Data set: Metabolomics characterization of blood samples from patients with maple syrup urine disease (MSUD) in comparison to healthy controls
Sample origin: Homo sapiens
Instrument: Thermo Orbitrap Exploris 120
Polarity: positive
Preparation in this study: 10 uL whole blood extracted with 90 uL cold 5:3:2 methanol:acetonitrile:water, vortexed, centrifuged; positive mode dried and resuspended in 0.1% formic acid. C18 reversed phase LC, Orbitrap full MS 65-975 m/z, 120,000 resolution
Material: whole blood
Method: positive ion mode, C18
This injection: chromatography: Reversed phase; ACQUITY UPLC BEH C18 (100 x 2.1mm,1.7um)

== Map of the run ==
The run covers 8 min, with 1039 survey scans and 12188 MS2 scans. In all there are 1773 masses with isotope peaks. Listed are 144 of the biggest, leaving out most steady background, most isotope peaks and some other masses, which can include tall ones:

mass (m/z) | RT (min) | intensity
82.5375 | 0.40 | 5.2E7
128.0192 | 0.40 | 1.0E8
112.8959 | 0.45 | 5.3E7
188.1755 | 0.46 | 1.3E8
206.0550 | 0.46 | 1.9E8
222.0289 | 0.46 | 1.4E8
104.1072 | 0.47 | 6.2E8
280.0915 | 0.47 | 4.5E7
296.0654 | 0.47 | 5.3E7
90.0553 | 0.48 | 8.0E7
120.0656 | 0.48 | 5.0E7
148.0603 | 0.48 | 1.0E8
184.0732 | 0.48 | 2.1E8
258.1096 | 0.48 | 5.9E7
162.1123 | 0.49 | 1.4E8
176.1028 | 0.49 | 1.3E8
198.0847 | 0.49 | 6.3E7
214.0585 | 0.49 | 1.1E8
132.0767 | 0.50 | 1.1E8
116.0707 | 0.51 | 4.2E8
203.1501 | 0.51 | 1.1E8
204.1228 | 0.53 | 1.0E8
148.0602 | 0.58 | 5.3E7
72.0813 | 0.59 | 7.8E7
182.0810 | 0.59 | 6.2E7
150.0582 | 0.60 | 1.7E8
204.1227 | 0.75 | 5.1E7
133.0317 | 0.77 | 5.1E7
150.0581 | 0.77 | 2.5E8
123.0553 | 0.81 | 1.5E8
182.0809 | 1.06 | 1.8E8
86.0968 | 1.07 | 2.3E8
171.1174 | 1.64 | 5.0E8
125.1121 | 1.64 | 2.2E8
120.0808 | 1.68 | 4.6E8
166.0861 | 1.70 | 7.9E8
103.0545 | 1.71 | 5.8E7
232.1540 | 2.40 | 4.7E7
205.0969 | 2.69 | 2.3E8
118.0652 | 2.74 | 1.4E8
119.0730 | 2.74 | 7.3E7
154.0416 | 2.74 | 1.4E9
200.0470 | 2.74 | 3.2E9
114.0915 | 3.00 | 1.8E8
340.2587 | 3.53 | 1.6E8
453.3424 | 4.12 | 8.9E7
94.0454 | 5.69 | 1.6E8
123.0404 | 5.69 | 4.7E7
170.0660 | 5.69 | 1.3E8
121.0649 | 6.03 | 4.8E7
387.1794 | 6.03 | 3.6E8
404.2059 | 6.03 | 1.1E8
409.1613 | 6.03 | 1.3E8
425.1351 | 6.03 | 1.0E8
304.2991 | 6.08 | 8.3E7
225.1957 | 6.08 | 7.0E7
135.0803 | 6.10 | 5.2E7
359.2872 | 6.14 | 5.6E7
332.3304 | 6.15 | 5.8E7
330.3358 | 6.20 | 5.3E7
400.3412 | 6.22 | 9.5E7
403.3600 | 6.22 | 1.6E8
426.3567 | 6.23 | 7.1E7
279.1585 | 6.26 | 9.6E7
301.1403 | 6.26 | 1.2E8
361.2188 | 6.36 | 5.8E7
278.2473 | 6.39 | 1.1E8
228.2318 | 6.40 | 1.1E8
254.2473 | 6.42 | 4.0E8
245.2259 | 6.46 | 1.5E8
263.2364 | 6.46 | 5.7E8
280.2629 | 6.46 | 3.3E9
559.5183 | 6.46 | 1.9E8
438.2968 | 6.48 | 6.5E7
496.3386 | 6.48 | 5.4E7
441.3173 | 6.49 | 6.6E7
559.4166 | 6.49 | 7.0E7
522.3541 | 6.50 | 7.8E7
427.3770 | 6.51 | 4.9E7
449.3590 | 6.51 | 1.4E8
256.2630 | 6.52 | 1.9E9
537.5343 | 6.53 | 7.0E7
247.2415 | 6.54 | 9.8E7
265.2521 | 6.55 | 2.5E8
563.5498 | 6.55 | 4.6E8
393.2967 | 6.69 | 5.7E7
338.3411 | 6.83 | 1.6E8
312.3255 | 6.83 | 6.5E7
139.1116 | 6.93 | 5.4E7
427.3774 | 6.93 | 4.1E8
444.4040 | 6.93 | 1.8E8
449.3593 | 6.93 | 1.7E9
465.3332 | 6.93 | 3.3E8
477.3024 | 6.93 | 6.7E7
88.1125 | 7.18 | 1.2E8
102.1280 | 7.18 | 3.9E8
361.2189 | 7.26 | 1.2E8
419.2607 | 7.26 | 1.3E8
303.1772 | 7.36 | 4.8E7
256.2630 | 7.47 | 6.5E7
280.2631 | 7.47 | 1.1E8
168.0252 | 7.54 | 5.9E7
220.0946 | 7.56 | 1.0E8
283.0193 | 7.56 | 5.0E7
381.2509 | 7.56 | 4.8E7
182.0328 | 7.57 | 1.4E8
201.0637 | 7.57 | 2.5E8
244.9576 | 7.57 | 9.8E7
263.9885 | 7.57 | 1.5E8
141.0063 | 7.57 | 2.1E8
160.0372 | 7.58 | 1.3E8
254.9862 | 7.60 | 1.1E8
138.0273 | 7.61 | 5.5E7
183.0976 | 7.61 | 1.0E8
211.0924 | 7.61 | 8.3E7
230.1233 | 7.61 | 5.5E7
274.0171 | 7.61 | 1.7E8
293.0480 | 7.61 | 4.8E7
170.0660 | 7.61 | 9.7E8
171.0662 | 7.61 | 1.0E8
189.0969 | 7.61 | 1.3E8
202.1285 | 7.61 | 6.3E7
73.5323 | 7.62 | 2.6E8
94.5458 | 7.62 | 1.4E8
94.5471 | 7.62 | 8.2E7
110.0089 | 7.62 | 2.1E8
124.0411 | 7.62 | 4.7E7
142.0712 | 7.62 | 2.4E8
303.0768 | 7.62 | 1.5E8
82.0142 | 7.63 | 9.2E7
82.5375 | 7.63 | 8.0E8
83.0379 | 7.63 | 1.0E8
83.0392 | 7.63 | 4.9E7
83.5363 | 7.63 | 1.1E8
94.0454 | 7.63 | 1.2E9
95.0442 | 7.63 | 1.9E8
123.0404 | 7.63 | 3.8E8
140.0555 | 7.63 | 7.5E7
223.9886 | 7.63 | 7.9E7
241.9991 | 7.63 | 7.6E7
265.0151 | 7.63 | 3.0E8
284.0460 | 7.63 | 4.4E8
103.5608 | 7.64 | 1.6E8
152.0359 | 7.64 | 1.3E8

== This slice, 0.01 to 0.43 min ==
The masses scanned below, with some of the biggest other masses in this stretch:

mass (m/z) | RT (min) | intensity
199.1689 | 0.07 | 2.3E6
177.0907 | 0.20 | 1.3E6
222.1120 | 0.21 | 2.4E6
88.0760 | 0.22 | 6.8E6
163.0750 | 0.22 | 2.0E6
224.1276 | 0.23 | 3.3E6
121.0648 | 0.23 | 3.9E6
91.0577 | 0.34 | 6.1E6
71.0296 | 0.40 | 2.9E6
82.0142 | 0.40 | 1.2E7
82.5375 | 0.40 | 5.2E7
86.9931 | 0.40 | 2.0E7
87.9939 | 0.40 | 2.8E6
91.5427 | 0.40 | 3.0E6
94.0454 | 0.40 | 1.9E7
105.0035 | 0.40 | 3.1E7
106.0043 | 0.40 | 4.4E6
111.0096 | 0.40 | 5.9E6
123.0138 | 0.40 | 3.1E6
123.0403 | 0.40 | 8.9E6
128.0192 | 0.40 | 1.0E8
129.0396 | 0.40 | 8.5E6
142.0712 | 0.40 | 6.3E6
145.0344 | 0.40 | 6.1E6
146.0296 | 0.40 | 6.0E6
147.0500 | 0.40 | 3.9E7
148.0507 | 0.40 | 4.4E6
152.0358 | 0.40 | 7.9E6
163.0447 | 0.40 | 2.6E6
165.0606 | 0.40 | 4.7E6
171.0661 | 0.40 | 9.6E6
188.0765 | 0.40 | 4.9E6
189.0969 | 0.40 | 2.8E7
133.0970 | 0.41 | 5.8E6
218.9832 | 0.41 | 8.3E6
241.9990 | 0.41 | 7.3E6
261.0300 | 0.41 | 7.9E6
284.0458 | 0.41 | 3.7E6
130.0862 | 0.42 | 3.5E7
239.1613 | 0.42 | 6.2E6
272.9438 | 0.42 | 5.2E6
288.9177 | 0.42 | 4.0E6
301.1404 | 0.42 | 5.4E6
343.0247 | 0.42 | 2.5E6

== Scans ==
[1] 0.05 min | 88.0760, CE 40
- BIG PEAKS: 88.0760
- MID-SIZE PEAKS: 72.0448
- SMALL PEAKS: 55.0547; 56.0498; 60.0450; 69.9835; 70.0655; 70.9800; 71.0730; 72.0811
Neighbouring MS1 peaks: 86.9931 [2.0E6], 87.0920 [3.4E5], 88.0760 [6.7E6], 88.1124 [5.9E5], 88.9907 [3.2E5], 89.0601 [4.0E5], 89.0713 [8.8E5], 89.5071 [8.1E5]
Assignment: The ion is C4H10NO+. (p = 0.92).
Possible structures for C4H9NO [M+H]+ (probability): Isobutyramide, CC(C)C(N)=O 34%; Dimethylacetamide, CC(=O)N(C)C 17%; Butyramide, CCCC(N)=O 13%; 2-amino-2-methylcyclopropan-1-ol, CC1(N)CC1O 4%; butanal oxime, CCCC=NO 4%; other 28%
Assigned peaks: 56.0498 C3H6N+ (loss of CH4O); 60.0450 C2H6NO+ (loss of C2H4); 70.0655 C4H8N+ (loss of H2O); 72.0448 C3H6NO+ (loss of CH4); 88.0760 precursor

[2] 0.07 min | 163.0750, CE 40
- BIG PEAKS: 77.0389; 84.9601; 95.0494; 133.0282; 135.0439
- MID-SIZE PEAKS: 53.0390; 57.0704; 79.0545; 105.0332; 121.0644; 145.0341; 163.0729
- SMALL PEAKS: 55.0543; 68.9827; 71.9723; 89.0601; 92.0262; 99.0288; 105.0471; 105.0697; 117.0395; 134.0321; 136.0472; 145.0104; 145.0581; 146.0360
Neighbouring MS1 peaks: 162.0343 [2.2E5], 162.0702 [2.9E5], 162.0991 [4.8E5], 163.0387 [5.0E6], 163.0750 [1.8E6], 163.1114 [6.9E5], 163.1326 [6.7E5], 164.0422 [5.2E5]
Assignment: The ion is C10H11O2+. (p = 0.99).
Possible structures for C10H12O3 [M+H-H2O]+ (probability): Ethyl 4-methoxybenzoate, CCOC(=O)c1ccc(OC)cc1 20%; other 80%
Assigned peaks: 53.0390 C4H5+; 55.0543 C4H7+; 77.0389 C6H5+ (loss of C4H6O2); 79.0545 C6H7+ (loss of C4H4O2); 95.0494 C6H7O+ (loss of C4H4O); 105.0332 C7H5O+ (loss of C3H6O); 121.0644 C8H9O+ (loss of C2H2O); 133.0282 C8H5O2+ (loss of C2H6); 135.0439 C8H7O2+ (loss of C2H4)

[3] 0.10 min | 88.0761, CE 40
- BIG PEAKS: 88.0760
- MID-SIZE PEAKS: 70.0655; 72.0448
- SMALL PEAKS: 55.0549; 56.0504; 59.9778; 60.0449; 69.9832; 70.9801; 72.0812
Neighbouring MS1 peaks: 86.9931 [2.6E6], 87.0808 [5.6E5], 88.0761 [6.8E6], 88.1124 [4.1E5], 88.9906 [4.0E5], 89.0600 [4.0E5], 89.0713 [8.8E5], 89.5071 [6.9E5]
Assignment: The ion is C4H10NO+. (p = 0.92).
Possible structures for C4H9NO [M+H]+ (probability): Isobutyramide, CC(C)C(N)=O 34%; Dimethylacetamide, CC(=O)N(C)C 17%; Butyramide, CCCC(N)=O 13%; 2-amino-2-methylcyclopropan-1-ol, CC1(N)CC1O 4%; butanal oxime, CCCC=NO 4%; other 28%
Assigned peaks: 56.0504 C3H6N+ (loss of CH4O); 60.0449 C2H6NO+ (loss of C2H4); 70.0655 C4H8N+ (loss of H2O); 72.0448 C3H6NO+ (loss of CH4); 88.0760 precursor

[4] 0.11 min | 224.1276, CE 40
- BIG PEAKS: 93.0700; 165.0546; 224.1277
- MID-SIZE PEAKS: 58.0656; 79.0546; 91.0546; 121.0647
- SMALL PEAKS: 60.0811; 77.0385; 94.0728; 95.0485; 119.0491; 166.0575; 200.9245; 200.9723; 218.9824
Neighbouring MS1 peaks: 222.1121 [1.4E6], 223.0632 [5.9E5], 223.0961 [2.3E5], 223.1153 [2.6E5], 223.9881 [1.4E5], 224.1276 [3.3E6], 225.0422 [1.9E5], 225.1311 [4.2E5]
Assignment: The ion is C12H18NO3+. (p = 1.00).
Possible structures for C12H18NO3 [M]+ (probability): tyrosine betaine, C[N+](C)(C)C(Cc1ccc(O)cc1)C(=O)O 10%; C[N+](C)(C)CC(OC(=O)O)c1ccccc1 (in silico) 5%; other 85%
Assigned peaks: 58.0656 C3H8N+; 60.0811 C3H10N+; 77.0385 C6H5+; 79.0546 C6H7+; 91.0546 C7H7+; 93.0700 C7H9+; 95.0485 C6H7O+; 119.0491 C8H7O+; 121.0647 C8H9O+; 165.0546 C9H9O3+ (loss of C3H9N); 224.1277 precursor

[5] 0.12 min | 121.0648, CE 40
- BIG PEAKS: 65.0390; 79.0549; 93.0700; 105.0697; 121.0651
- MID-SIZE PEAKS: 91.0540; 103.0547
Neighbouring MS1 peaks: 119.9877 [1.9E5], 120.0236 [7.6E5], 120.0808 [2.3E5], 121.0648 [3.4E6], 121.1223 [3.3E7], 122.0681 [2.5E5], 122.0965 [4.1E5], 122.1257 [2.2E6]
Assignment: The ion is C8H9O+. (p = 0.98).
Assigned peaks: 65.0390 C5H5+ (loss of C3H4O); 79.0549 C6H7+ (loss of C2H2O); 91.0540 C7H7+ (loss of CH2O); 93.0700 C7H9+ (loss of CO); 103.0547 C8H7+ (loss of H2O); 121.0651 precursor

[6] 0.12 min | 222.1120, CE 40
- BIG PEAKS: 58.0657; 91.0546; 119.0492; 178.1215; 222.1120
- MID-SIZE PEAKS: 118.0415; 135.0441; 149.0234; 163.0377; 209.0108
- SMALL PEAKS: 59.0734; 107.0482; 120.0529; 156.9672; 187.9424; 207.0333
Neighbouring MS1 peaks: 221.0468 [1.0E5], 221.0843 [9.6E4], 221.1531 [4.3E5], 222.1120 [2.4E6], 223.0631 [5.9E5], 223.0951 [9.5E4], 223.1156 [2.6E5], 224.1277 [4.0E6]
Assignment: The ion is C12H16NO3+. (p = 1.00).
Possible structures for C12H16NO3 [M]+ (probability): C[N+](C)(C)CC(=O)c1ccc(C(=O)O)cc1 (in silico) 14%; C[N+](C)(C)C(C(=O)O)C(=O)c1ccccc1 (in silico) 3%; other 83%
Assigned peaks: 58.0657 C3H8N+; 91.0546 C7H7+; 118.0415 C8H6O+•; 119.0492 C8H7O+; 135.0441 C8H7O2+ (loss of C4H9NO); 149.0234 C8H5O3+ (loss of C4H11N); 222.1120 precursor

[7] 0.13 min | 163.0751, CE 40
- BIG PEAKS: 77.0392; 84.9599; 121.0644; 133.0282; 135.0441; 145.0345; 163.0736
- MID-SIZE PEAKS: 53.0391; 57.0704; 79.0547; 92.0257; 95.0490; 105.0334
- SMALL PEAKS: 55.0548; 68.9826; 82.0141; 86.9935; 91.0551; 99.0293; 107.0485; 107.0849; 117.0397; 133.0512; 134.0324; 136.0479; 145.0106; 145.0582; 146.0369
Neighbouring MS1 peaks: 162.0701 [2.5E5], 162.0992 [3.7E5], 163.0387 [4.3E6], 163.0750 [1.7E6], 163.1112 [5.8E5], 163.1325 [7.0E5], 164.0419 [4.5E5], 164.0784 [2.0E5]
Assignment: The ion is C10H11O2+. (p = 0.99).
Possible structures for C10H12O3 [M+H-H2O]+ (probability): Ethyl 4-methoxybenzoate, CCOC(=O)c1ccc(OC)cc1 20%; other 80%
Assigned peaks: 53.0391 C4H5+; 55.0548 C4H7+; 77.0392 C6H5+ (loss of C4H6O2); 79.0547 C6H7+ (loss of C4H4O2); 91.0551 C7H7+ (loss of C3H4O2); 92.0257 C6H4O+•; 95.0490 C6H7O+ (loss of C4H4O); 105.0334 C7H5O+ (loss of C3H6O); 107.0485 C7H7O+ (loss of C3H4O); 107.0849 C8H11+ (loss of C2O2); 121.0644 C8H9O+ (loss of C2H2O); 133.0282 C8H5O2+ (loss of C2H6); 135.0441 C8H7O2+ (loss of C2H4); 163.0736 precursor

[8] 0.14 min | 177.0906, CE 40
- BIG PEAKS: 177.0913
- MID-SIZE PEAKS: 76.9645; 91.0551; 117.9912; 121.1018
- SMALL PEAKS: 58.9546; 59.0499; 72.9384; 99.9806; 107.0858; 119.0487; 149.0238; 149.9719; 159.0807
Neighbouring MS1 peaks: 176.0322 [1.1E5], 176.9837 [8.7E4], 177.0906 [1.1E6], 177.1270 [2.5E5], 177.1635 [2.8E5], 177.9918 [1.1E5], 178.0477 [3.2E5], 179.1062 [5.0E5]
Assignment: The ion is C11H13O2+. (p = 0.97).
Possible structures for C11H12O2 [M+H]+ (probability): Allyl phenylacetate, C=CCOC(=O)Cc1ccccc1 21%; other 79%
Assigned peaks: 59.0499 C3H7O+; 91.0551 C7H7+ (loss of C4H6O2); 107.0858 C8H11+ (loss of C3H2O2); 119.0487 C8H7O+ (loss of C3H6O); 121.1018 C9H13+ (loss of C2O2); 159.0807 C11H11O+ (loss of H2O); 177.0913 precursor

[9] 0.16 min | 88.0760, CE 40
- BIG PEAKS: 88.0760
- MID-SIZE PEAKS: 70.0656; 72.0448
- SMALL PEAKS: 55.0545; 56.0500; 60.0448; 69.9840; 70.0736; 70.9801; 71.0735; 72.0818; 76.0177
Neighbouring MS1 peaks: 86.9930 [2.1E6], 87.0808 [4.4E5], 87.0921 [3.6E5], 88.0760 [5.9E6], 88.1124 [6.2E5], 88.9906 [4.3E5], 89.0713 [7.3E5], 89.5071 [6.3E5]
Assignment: The ion is C4H10NO+. (p = 0.92).
Possible structures for C4H9NO [M+H]+ (probability): Isobutyramide, CC(C)C(N)=O 34%; Dimethylacetamide, CC(=O)N(C)C 17%; Butyramide, CCCC(N)=O 13%; 2-amino-2-methylcyclopropan-1-ol, CC1(N)CC1O 4%; butanal oxime, CCCC=NO 4%; other 28%
Assigned peaks: 56.0500 C3H6N+ (loss of CH4O); 60.0448 C2H6NO+ (loss of C2H4); 70.0656 C4H8N+ (loss of H2O); 72.0448 C3H6NO+ (loss of CH4); 88.0760 precursor

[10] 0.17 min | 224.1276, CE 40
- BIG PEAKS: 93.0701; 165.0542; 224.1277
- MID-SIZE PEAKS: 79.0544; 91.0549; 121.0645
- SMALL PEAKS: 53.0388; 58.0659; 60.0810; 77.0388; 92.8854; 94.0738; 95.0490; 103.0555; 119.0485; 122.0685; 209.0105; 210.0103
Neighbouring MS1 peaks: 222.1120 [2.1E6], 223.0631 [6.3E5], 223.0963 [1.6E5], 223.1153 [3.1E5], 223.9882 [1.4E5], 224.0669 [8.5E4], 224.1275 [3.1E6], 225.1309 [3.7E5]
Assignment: The ion is C12H18NO3+. (p = 1.00).
Possible structures for C12H18NO3 [M]+ (probability): tyrosine betaine, C[N+](C)(C)C(Cc1ccc(O)cc1)C(=O)O 10%; C[N+](C)(C)CC(OC(=O)O)c1ccccc1 (in silico) 5%; other 85%
Assigned peaks: 58.0659 C3H8N+; 60.0810 C3H10N+; 77.0388 C6H5+; 79.0544 C6H7+; 91.0549 C7H7+; 93.0701 C7H9+; 95.0490 C6H7O+; 119.0485 C8H7O+; 121.0645 C8H9O+; 165.0542 C9H9O3+ (loss of C3H9N); 224.1277 precursor

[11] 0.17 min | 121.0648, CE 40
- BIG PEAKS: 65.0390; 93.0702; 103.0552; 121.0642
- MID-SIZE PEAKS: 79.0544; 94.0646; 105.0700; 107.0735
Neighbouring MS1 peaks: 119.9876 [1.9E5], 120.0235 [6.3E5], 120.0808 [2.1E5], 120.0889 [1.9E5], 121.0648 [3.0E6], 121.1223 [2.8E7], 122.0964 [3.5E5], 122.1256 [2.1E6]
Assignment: The ion is C8H9O+. (p = 1.00).
Assigned peaks: 65.0390 C5H5+ (loss of C3H4O); 79.0544 C6H7+ (loss of C2H2O); 93.0702 C7H9+ (loss of CO); 103.0552 C8H7+ (loss of H2O); 121.0642 precursor

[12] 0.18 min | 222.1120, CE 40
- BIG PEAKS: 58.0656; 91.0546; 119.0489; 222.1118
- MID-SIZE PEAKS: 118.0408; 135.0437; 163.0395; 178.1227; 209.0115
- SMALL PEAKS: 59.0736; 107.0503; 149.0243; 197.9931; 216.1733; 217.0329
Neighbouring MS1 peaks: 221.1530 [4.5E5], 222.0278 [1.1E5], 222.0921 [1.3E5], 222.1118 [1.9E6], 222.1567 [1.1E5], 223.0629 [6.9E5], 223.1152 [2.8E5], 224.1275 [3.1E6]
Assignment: The ion is C12H16NO3+. (p = 1.00).
Possible structures for C12H16NO3 [M]+ (probability): C[N+](C)(C)CC(=O)c1ccc(C(=O)O)cc1 (in silico) 14%; C[N+](C)(C)C(C(=O)O)C(=O)c1ccccc1 (in silico) 3%; other 83%
Assigned peaks: 58.0656 C3H8N+; 91.0546 C7H7+; 118.0408 C8H6O+•; 119.0489 C8H7O+; 135.0437 C8H7O2+ (loss of C4H9NO); 149.0243 C8H5O3+ (loss of C4H11N); 163.0395 C9H7O3+ (loss of C3H9N); 178.1227 C11H16NO+ (loss of CO2); 222.1118 precursor

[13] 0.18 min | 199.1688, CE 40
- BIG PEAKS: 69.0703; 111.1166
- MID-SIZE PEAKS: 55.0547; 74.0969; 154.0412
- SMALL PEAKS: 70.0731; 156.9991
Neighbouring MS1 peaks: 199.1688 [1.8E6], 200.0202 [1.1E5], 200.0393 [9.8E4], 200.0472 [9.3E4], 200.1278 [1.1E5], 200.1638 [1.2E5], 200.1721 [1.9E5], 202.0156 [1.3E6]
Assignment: The ion is C12H23O2+. (p = 1.00).
Assigned peaks: 55.0547 C4H7+; 69.0703 C5H9+; 111.1166 C8H15+ (loss of C4H8O2)

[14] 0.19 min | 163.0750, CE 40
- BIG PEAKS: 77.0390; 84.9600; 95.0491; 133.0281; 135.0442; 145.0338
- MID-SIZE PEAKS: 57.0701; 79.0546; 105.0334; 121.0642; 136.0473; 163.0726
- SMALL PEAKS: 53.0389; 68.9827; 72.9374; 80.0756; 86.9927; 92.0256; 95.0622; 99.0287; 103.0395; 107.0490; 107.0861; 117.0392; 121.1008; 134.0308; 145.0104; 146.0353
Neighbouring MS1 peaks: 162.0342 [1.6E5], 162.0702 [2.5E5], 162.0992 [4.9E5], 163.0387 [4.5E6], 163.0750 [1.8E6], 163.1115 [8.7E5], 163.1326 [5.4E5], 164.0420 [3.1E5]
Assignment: The ion is C10H11O2+. (p = 0.99).
Possible structures for C10H12O3 [M+H-H2O]+ (probability): Ethyl 4-methoxybenzoate, CCOC(=O)c1ccc(OC)cc1 20%; other 80%
Assigned peaks: 53.0389 C4H5+; 77.0390 C6H5+ (loss of C4H6O2); 79.0546 C6H7+ (loss of C4H4O2); 95.0491 C6H7O+ (loss of C4H4O); 105.0334 C7H5O+ (loss of C3H6O); 107.0490 C7H7O+ (loss of C3H4O); 107.0861 C8H11+ (loss of C2O2); 121.0642 C8H9O+ (loss of C2H2O); 133.0281 C8H5O2+ (loss of C2H6); 135.0442 C8H7O2+ (loss of C2H4)

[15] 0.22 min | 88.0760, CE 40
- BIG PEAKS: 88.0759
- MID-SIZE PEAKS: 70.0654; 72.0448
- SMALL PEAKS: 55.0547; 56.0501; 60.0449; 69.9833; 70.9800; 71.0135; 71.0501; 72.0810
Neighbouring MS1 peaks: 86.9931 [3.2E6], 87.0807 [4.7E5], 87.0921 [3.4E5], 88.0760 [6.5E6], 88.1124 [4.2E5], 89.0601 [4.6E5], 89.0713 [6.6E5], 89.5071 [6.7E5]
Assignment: The ion is C4H10NO+. (p = 0.92).
Possible structures for C4H9NO [M+H]+ (probability): Isobutyramide, CC(C)C(N)=O 34%; Dimethylacetamide, CC(=O)N(C)C 17%; Butyramide, CCCC(N)=O 13%; 2-amino-2-methylcyclopropan-1-ol, CC1(N)CC1O 4%; butanal oxime, CCCC=NO 4%; other 28%
Assigned peaks: 56.0501 C3H6N+ (loss of CH4O); 60.0449 C2H6NO+ (loss of C2H4); 70.0654 C4H8N+ (loss of H2O); 71.0501 C4H7O+ (loss of NH3); 72.0448 C3H6NO+ (loss of CH4); 88.0759 precursor

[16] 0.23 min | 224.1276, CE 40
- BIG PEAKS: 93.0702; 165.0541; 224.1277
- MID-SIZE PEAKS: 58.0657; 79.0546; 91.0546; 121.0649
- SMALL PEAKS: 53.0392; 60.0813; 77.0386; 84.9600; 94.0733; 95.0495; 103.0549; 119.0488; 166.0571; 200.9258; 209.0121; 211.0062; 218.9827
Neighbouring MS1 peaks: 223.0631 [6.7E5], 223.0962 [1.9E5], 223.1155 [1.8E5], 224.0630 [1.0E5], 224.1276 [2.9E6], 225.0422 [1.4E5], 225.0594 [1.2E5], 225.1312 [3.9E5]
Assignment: The ion is C12H18NO3+. (p = 1.00).
Possible structures for C12H18NO3 [M]+ (probability): tyrosine betaine, C[N+](C)(C)C(Cc1ccc(O)cc1)C(=O)O 10%; C[N+](C)(C)CC(OC(=O)O)c1ccccc1 (in silico) 5%; other 85%
Assigned peaks: 53.0392 C4H5+; 58.0657 C3H8N+; 60.0813 C3H10N+; 77.0386 C6H5+; 79.0546 C6H7+; 91.0546 C7H7+; 93.0702 C7H9+; 95.0495 C6H7O+; 119.0488 C8H7O+; 121.0649 C8H9O+; 165.0541 C9H9O3+ (loss of C3H9N); 224.1277 precursor

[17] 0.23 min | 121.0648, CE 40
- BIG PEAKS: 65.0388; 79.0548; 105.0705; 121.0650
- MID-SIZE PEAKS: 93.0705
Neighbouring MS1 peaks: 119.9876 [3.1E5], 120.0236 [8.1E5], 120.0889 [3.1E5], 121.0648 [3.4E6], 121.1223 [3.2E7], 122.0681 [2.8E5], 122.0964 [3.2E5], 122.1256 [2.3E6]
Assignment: The ion is C8H9O+. (p = 0.93).
Assigned peaks: 65.0388 C5H5+ (loss of C3H4O); 79.0548 C6H7+ (loss of C2H2O); 93.0705 C7H9+ (loss of CO); 121.0650 precursor

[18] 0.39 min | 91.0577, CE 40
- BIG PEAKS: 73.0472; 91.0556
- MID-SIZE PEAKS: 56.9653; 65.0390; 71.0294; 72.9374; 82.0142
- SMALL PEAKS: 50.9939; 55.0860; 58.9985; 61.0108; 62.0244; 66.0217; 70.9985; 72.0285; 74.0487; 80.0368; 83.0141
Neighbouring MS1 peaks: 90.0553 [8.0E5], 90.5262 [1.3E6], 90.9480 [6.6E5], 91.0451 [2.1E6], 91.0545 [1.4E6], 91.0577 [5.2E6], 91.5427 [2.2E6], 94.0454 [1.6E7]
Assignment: Reads as siloxane background ion. This scan alone may not settle the call. (p = 0.93) The spectrum may be mixed.

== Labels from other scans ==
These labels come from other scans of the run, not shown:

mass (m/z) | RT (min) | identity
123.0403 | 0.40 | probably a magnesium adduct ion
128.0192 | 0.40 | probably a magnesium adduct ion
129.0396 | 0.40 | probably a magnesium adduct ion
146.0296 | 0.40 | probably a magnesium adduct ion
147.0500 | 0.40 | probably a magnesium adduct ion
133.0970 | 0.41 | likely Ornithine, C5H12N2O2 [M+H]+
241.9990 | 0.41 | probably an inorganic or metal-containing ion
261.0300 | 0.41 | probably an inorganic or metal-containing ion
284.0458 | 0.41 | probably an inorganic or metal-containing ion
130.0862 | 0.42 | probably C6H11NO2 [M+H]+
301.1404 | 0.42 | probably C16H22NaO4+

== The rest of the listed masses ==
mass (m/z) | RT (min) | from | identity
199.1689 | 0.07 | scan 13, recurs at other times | C12H23O2+ (perhaps background, or a peak's tail)
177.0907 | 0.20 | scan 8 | C11H13O2+
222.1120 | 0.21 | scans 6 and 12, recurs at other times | C12H16NO3+ (perhaps background, or a peak's tail)
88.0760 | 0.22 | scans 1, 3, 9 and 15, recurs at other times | C4H10NO+ (perhaps background, or a peak's tail)
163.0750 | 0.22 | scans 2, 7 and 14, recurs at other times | C10H11O2+ (perhaps background, or a peak's tail)
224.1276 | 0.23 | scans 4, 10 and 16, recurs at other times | C12H18NO3+ (perhaps background, or a peak's tail)
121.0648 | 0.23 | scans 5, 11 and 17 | C8H9O+
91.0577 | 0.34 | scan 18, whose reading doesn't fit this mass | unknown
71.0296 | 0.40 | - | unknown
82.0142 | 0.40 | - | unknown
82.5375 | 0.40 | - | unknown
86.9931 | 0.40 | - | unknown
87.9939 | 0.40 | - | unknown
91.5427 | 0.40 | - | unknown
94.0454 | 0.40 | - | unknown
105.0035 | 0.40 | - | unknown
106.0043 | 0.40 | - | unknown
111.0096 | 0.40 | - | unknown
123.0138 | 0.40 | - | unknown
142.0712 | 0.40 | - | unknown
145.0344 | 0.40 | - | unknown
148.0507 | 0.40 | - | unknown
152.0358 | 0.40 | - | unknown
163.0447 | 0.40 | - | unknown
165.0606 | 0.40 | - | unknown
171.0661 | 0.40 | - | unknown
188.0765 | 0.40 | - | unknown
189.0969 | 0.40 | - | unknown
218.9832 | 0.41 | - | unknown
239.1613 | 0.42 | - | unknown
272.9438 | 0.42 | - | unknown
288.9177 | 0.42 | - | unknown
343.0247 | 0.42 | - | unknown